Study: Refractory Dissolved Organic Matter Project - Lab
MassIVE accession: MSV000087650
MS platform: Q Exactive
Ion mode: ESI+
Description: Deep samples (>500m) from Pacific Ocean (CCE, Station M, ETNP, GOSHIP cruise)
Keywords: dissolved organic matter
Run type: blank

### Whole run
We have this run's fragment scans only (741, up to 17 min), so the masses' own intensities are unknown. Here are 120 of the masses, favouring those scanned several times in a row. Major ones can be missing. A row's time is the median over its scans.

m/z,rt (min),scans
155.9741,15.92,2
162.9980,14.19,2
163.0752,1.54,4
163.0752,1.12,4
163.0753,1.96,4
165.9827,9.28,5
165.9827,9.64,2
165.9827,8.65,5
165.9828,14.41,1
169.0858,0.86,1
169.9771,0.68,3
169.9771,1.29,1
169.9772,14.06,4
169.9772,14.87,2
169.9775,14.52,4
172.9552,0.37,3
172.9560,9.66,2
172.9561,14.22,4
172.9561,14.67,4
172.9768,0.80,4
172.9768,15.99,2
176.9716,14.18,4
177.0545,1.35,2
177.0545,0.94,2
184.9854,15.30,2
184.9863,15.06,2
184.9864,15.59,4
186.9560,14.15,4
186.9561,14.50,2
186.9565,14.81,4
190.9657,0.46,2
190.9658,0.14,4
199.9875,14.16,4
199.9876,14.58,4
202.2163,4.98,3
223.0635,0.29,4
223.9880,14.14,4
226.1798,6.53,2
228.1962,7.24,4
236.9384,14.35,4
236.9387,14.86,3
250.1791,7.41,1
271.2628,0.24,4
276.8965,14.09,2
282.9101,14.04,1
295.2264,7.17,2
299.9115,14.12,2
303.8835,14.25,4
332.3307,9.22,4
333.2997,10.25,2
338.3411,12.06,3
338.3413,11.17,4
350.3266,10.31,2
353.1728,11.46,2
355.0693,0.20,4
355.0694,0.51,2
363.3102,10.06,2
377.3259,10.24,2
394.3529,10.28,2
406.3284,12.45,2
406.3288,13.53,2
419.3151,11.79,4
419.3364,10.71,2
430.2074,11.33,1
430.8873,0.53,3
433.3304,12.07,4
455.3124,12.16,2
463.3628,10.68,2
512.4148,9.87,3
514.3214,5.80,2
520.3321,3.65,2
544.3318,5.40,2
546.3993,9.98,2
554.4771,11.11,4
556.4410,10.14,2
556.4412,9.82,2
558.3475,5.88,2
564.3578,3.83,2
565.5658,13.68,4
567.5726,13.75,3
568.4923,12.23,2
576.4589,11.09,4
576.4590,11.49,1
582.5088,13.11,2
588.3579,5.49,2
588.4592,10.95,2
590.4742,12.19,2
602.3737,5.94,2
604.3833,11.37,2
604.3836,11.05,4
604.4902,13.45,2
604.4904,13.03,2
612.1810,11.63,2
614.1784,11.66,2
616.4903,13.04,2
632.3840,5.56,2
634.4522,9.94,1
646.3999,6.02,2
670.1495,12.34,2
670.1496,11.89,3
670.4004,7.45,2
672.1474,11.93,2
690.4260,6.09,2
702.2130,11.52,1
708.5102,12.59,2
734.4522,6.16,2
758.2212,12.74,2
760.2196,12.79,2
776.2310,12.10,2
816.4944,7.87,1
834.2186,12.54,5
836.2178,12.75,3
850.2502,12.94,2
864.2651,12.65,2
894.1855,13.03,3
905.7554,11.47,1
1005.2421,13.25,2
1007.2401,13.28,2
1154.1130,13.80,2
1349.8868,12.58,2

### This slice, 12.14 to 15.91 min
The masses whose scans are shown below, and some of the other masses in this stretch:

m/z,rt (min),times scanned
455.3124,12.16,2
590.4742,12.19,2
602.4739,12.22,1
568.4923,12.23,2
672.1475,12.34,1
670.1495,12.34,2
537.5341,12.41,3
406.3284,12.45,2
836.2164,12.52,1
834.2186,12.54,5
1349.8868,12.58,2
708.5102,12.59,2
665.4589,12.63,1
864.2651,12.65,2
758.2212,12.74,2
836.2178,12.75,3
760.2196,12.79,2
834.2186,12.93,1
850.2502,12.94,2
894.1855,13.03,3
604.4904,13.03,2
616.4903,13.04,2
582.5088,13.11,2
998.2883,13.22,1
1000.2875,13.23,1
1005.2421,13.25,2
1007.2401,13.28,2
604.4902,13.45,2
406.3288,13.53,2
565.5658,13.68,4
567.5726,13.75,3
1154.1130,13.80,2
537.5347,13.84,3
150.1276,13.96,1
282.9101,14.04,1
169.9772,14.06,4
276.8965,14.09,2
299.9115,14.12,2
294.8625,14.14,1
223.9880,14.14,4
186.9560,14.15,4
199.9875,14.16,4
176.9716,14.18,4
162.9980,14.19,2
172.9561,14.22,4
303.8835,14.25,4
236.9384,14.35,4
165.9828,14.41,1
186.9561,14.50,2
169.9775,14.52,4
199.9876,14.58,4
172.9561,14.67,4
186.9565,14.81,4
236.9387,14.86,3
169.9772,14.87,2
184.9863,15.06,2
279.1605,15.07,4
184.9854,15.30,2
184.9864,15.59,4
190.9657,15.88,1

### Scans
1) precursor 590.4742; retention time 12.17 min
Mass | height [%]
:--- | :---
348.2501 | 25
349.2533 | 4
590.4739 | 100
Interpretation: Ion C34H65NNaO5+, likely [M+Na]+ of C34H65NO5; structure open. (p = 0.99).
Candidates for C34H65NO5 [M+Na]+, with the chance of each: CC(C)CCCCCCCCCCCC(=O)OC(CCCCCCCCCCCC(C)C)CC(=O)NCC(=O)O, p=0.49; NAGly 15:0/17:0, CCCCCCCCCCCCCCC(=O)OC(CCCCCCCC)CCCCCCCC(=O)NCC(=O)O, p=0.16; CCCCCCCCCCCCCCC(CC(=O)NCC(=O)O)OC(=O)CCCCCCCCCCCC(C)C, p=0.05; not listed, p=0.30
Fragment ions: m/z 590.4739 C34H65NNaO5+ (precursor); m/z 348.2501 C19H35NNaO3+

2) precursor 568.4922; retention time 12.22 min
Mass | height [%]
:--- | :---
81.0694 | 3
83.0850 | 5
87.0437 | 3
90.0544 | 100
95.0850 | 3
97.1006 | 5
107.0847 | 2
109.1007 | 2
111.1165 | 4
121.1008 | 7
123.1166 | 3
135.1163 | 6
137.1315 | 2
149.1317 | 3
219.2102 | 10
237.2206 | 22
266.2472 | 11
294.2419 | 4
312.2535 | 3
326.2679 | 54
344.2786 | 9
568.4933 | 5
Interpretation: Elutes with scan 1, and the two masses fit one molecule, C34H65NO5, as [M+Na]+ there and [M+H]+ here. The ion is then C34H66NO5+.
Fragment ions: m/z 568.4933 C34H66NO5+ (precursor); m/z 344.2786 C19H38NO4+; m/z 326.2679 C19H36NO3+; m/z 266.2472 C17H32NO+; m/z 237.2206 C16H29O+; m/z 219.2102 C16H27+; m/z 135.1163 C10H15+; m/z 121.1008 C9H13+; m/z 97.1006 C7H13+; m/z 90.0544 C3H8NO2+; m/z 83.0850 C6H11+

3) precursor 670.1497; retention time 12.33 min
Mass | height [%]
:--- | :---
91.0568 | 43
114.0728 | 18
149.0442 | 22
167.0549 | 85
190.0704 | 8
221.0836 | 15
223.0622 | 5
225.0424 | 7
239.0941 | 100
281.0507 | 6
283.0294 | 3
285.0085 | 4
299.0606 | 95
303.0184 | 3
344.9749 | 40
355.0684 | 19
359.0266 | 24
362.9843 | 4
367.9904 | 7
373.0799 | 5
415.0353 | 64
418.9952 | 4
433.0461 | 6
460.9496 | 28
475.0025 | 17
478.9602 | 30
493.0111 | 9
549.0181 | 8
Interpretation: Likely siloxane background ion. (p = 0.95)

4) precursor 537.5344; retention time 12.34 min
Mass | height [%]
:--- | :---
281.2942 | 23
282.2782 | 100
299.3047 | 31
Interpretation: Likely N-[2-(hexadecanoylamino)ethyl]hexadecanamide, CCCCCCCCCCCCCCCC(=O)NCCNC(=O)CCCCCCCCCCCCCCC or a close isomer (C34H68N2O2, [M+H]+). (p = 0.73). Likely class: Fatty Acyls.
Fragment ions: m/z 299.3047 C18H39N2O+; m/z 282.2782 C18H36NO+; m/z 281.2942 C18H37N2+

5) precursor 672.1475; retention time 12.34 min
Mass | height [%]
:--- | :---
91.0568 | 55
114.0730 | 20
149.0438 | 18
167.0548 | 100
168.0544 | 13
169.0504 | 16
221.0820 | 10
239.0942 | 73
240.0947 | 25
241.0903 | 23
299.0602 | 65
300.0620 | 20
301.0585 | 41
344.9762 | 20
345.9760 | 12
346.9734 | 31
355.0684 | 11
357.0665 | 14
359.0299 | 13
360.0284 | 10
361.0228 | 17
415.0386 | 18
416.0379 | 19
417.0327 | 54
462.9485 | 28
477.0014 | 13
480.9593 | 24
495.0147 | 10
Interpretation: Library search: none. No formula scored well. Fragments with one fitting formula: 168.0544 C10H6N3+, 149.0438 C5H9O5+.

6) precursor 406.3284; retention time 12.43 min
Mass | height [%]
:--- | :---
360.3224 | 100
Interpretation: Ion formula probably C23H45NNaO3+. (p = 0.51).
Fragment ions: m/z 360.3224 C22H43NNaO+

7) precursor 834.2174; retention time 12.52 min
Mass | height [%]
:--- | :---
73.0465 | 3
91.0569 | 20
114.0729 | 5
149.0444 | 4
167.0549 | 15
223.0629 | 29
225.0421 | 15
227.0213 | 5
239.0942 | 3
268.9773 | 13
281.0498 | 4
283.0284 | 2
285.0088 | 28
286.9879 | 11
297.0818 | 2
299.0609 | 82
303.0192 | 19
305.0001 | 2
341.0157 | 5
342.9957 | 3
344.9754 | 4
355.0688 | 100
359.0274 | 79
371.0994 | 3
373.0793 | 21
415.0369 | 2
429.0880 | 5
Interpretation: Likely siloxane background ion. (p = 0.95)

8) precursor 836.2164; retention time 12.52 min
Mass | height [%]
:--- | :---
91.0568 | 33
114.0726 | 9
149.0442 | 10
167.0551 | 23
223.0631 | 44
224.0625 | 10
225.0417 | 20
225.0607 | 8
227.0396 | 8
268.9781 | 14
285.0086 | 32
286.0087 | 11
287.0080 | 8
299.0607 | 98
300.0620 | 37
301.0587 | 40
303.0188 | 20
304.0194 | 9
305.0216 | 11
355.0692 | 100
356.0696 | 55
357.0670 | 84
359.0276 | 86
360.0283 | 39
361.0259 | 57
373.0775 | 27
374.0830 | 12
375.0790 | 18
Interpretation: Likely siloxane background ion. (p = 0.95)

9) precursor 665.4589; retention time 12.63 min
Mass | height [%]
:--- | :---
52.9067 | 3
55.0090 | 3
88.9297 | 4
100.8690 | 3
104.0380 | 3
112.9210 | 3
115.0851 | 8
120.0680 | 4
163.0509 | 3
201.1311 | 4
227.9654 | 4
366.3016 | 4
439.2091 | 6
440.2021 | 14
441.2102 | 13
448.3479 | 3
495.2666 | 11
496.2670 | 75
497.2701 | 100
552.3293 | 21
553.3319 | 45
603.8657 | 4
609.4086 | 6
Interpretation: Ion formula probably C42H64O4P+. What was isolated is the M+2 isotope of that ion.

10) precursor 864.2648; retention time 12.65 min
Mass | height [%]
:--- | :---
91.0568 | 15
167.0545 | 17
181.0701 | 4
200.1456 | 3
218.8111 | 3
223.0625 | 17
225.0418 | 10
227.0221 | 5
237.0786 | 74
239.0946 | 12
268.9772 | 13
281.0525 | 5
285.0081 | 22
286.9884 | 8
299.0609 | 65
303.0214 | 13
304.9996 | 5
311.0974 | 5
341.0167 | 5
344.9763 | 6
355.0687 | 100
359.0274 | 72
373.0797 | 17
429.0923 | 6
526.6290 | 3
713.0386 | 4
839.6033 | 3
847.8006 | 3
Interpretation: Likely siloxane background ion. (p = 0.95)

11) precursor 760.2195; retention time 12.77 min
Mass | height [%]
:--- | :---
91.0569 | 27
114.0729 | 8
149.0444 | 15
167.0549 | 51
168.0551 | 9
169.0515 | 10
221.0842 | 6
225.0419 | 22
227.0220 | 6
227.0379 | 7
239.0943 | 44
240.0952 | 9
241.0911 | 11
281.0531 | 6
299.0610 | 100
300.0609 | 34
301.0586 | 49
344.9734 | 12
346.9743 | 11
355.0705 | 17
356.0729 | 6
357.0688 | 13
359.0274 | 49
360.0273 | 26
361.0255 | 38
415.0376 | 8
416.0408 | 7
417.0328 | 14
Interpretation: Likely siloxane background ion. (p = 0.95)

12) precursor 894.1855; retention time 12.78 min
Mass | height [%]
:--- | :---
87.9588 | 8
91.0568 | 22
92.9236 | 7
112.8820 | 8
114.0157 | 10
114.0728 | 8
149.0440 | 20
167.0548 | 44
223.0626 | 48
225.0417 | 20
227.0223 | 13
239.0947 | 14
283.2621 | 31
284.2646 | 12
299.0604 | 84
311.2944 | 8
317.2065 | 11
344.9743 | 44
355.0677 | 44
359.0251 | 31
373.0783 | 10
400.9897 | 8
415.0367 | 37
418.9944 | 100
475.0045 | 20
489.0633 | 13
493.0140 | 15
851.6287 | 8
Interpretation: Likely siloxane background ion. (p = 0.95)

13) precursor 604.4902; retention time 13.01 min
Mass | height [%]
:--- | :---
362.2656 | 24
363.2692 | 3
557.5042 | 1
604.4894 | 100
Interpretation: Ion C35H67NNaO5+, likely [M+Na]+ of C35H67NO5; structure open. (p = 0.92). Likely class: Carboxylic acids and derivatives. This ion alone may not settle the call.
Fragment ions: m/z 604.4894 C35H67NNaO5+ (precursor); m/z 362.2656 C20H37NNaO3+

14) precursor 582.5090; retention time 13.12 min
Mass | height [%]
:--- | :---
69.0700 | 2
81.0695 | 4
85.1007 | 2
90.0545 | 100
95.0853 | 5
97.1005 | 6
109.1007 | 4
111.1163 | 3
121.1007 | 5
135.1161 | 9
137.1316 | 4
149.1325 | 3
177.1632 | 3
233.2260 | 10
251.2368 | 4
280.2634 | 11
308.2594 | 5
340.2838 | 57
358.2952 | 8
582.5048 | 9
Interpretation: Comes out with scan 13, and the two masses fit one molecule, C35H67NO5, as [M+Na]+ there and [M+H]+ here. That would make the ion C35H68NO5+.
Candidates for C35H67NO5 [M+H]+, with the chance of each: COC(=O)CNC(=O)CC(CCCCCCCCCCCC(C)C)OC(=O)CCCCCCCCCCCC(C)C (in silico), p=0.20; not listed, p=0.80
Fragment ions: m/z 582.5048 C35H68NO5+ (precursor); m/z 340.2838 C20H38NO3+; m/z 251.2368 C17H31O+; m/z 233.2260 C17H29+; m/z 135.1161 C10H15+; m/z 121.1007 C9H13+; m/z 97.1005 C7H13+; m/z 95.0853 C7H11+; m/z 90.0545 C3H8NO2+

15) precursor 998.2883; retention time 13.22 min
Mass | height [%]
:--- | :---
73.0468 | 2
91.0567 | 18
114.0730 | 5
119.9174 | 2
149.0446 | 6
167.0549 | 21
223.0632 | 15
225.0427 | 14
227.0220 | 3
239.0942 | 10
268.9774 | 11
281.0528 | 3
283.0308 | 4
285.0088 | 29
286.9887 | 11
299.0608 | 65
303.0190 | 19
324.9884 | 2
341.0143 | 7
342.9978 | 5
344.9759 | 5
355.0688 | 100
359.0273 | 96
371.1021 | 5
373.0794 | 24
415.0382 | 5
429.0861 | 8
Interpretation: Likely siloxane background ion. (p = 0.95)

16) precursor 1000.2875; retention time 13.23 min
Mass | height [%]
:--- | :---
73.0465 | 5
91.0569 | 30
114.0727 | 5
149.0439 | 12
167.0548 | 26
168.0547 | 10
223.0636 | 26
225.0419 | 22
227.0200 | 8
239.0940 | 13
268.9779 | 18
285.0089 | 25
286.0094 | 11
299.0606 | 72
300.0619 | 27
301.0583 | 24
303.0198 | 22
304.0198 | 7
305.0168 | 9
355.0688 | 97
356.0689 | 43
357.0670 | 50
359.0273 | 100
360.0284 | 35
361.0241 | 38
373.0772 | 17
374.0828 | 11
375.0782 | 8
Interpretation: Likely siloxane background ion. (p = 0.95)

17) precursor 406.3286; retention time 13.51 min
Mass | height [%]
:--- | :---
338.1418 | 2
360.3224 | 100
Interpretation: Ion formula probably C23H45NNaO3+. (p = 0.76).
Candidates for C23H45NO3 [M+Na]+, with the chance of each: Serinolamide A, CCCCCCCCCCCCCC=CCCC(=O)N(C)C(CO)COC, p=0.13; 11-(dodecanoylamino)undecanoic acid, CCCCCCCCCCCC(=O)NCCCCCCCCCCC(=O)O, p=0.05; not listed, p=0.82
Fragment ions: m/z 360.3224 C22H43NNaO+

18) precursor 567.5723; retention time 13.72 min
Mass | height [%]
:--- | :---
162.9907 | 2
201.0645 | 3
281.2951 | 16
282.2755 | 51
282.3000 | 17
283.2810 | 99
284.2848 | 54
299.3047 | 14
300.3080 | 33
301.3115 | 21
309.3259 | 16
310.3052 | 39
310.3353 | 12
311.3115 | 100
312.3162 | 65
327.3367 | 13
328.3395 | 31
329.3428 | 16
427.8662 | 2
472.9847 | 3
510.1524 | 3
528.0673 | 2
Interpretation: The ion is C36H73N2O2+. What was isolated is the M+2 isotope of that ion.

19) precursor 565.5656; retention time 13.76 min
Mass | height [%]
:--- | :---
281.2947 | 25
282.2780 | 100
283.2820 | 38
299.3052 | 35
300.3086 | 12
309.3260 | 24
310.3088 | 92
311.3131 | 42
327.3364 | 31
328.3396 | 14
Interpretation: Likely N-[2-(hexadecanoylamino)ethyl]octadecanamide, CCCCCCCCCCCCCCCCCC(=O)NCCNC(=O)CCCCCCCCCCCCCCC or a close isomer (C36H72N2O2, [M+H]+). (p = 0.73). Likely class: Fatty Acyls.
Fragment ions: m/z 327.3364 C20H43N2O+; m/z 310.3088 C20H40NO+; m/z 309.3260 C20H41N2+; m/z 299.3052 C18H39N2O+; m/z 282.2780 C18H36NO+; m/z 281.2947 C18H37N2+

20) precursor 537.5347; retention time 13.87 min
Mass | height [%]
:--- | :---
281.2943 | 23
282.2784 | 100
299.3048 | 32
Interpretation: Likely N-[2-(hexadecanoylamino)ethyl]hexadecanamide, CCCCCCCCCCCCCCCC(=O)NCCNC(=O)CCCCCCCCCCCCCCC or a close isomer (C34H68N2O2, [M+H]+). (p = 0.73). Likely class: Fatty Acyls.
Fragment ions: m/z 299.3048 C18H39N2O+; m/z 282.2784 C18H36NO+; m/z 281.2943 C18H37N2+

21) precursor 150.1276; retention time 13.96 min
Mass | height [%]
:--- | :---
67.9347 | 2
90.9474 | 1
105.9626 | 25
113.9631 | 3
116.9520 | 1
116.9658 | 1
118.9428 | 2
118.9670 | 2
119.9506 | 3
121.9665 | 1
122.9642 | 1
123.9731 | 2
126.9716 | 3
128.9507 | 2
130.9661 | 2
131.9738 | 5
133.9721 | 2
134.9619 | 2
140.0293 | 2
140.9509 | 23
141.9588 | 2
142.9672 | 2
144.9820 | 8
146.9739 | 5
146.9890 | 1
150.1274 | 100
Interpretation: Likely inorganic or metal-containing ion. (p = 0.80)

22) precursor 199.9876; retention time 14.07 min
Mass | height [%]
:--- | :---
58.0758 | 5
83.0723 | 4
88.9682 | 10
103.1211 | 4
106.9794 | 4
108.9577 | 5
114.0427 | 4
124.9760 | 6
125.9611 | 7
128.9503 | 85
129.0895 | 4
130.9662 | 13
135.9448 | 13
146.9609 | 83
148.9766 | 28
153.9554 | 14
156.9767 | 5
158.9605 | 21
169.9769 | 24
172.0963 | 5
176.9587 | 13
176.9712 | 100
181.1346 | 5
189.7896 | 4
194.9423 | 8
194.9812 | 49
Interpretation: Likely inorganic or metal-containing ion. (p = 0.80)

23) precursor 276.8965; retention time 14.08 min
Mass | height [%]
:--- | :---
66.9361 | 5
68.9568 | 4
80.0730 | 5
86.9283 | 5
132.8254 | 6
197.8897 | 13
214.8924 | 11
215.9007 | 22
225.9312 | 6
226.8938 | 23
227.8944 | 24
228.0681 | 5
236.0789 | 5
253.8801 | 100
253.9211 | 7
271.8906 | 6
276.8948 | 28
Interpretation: Likely inorganic or metal-containing ion. (p = 0.80)

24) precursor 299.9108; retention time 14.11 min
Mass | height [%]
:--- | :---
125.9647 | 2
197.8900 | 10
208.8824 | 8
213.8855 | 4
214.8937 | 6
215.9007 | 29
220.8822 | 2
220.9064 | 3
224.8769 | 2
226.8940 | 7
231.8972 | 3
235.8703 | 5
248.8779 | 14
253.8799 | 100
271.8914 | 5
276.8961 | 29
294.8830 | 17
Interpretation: Likely inorganic or metal-containing ion. (p = 0.80)

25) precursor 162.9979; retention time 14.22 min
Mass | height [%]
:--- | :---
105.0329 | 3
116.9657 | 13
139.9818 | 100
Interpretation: Likely inorganic or metal-containing ion. A better scan would help confirm this. (p = 0.78)

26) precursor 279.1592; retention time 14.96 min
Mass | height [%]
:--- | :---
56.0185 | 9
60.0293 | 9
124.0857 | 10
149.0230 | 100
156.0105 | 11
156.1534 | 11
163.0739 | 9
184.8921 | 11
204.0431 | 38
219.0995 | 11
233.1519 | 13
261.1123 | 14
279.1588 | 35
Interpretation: The ion is C16H23O4+. (p = 0.91). Likely class: Benzene and substituted derivatives.
Fragment ions: m/z 279.1588 C16H23O4+ (precursor); m/z 233.1519 C15H21O2+; m/z 163.0739 C10H11O2+; m/z 149.0230 C8H5O3+

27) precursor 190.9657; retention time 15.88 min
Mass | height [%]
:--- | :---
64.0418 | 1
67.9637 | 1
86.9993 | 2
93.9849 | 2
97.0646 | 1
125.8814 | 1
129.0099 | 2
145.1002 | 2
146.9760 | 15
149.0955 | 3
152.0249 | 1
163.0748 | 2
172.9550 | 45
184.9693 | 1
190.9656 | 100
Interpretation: Ion C7H5Cl2O2+, likely [M+H]+ of C7H4Cl2O2; structure open. (p = 0.97). Likely class: Benzene and substituted derivatives.
Candidates for C7H4Cl2O2 [M+H]+, with the chance of each: 2,4-Dichlorobenzoic acid, O=C(O)c1ccc(Cl)cc1Cl, p=0.20; 2,6-dichlorobenzoic acid, O=C(O)c1c(Cl)cccc1Cl, p=0.10; 2,5-dichlorobenzoic acid, O=C(O)c1cc(Cl)ccc1Cl, p=0.09; 3,4-dichlorobenzoic acid, O=C(O)c1ccc(Cl)c(Cl)c1, p=0.05; 2,3-dichlorobenzoic acid, O=C(O)c1cccc(Cl)c1Cl, p=0.05; not listed, p=0.51
Fragment ions: m/z 190.9656 C7H5Cl2O2+ (precursor); m/z 172.9550 C7H3Cl2O+; m/z 146.9760 C6H5Cl2+

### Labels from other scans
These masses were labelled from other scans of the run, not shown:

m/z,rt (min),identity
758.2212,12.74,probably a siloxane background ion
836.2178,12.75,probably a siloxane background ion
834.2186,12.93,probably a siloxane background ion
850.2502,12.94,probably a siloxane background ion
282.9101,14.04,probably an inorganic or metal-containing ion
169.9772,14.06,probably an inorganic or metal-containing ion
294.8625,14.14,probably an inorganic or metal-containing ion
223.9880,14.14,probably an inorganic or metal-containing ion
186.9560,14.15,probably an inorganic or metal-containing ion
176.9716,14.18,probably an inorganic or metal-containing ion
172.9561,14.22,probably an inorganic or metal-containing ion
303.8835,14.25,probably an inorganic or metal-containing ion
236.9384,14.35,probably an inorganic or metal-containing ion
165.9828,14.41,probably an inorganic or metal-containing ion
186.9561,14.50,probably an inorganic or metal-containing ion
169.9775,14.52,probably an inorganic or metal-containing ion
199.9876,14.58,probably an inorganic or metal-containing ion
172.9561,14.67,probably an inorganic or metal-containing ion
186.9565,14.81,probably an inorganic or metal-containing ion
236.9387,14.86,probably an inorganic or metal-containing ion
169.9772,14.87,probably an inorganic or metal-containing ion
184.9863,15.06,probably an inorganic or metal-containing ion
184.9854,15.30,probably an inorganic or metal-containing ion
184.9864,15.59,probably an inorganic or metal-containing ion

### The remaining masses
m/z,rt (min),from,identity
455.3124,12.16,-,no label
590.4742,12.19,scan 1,probably C34H65NO5 [M+Na]+
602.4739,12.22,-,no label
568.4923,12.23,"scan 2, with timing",probably [M+H]+ of the molecule that gives 590.4742 (C34H65NO5)
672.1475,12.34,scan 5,no label
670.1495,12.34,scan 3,probably a siloxane background ion
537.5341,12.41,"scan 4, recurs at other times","likely N-[2-(hexadecanoylamino)ethyl]hexadecanamide or an isomer, C34H68N2O2 [M+H]+, usually a lab contaminant (perhaps background, or a peak's tail)"
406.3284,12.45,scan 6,tentatively C23H45NNaO3+
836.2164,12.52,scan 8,probably a siloxane background ion
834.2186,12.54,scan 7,probably a siloxane background ion
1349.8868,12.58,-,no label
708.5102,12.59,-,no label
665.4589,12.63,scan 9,perhaps an isotope peak of C42H64O4P+
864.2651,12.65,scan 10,probably a siloxane background ion
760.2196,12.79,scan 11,probably a siloxane background ion
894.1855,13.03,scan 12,probably a siloxane background ion
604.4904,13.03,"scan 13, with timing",probably [M+Na]+ of the molecule that gives 582.5088 (C35H67NO5)
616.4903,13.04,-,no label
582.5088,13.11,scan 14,probably C35H67NO5 [M+H]+
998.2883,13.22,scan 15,probably a siloxane background ion
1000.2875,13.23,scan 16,probably a siloxane background ion
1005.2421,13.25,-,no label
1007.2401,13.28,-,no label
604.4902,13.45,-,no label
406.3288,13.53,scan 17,tentatively C23H45NNaO3+
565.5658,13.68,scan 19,"likely N-[2-(hexadecanoylamino)ethyl]octadecanamide or an isomer, C36H72N2O2 [M+H]+, usually a lab contaminant"
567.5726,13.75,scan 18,perhaps an isotope peak of C36H73N2O2+
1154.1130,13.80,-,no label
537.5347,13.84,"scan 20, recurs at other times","likely N-[2-(hexadecanoylamino)ethyl]hexadecanamide or an isomer, C34H68N2O2 [M+H]+, usually a lab contaminant (perhaps background, or a peak's tail)"
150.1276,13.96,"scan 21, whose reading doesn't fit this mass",no label
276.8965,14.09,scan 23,probably an inorganic or metal-containing ion
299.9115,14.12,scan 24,probably an inorganic or metal-containing ion
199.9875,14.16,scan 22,probably an inorganic or metal-containing ion
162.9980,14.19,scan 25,probably an inorganic or metal-containing ion
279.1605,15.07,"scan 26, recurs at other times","C16H23O4+ (perhaps background, or a peak's tail)"
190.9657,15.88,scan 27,probably C7H4Cl2O2 [M+H]+

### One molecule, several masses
- At 12.19 min, 2 masses probably come from one molecule, C34H65NO5: 590.4742 [M+Na]+ and 568.4923 [M+H]+.
- At 13.11 min, 2 masses probably come from one molecule, C35H67NO5: 582.5088 [M+H]+ and 604.4904 [M+Na]+.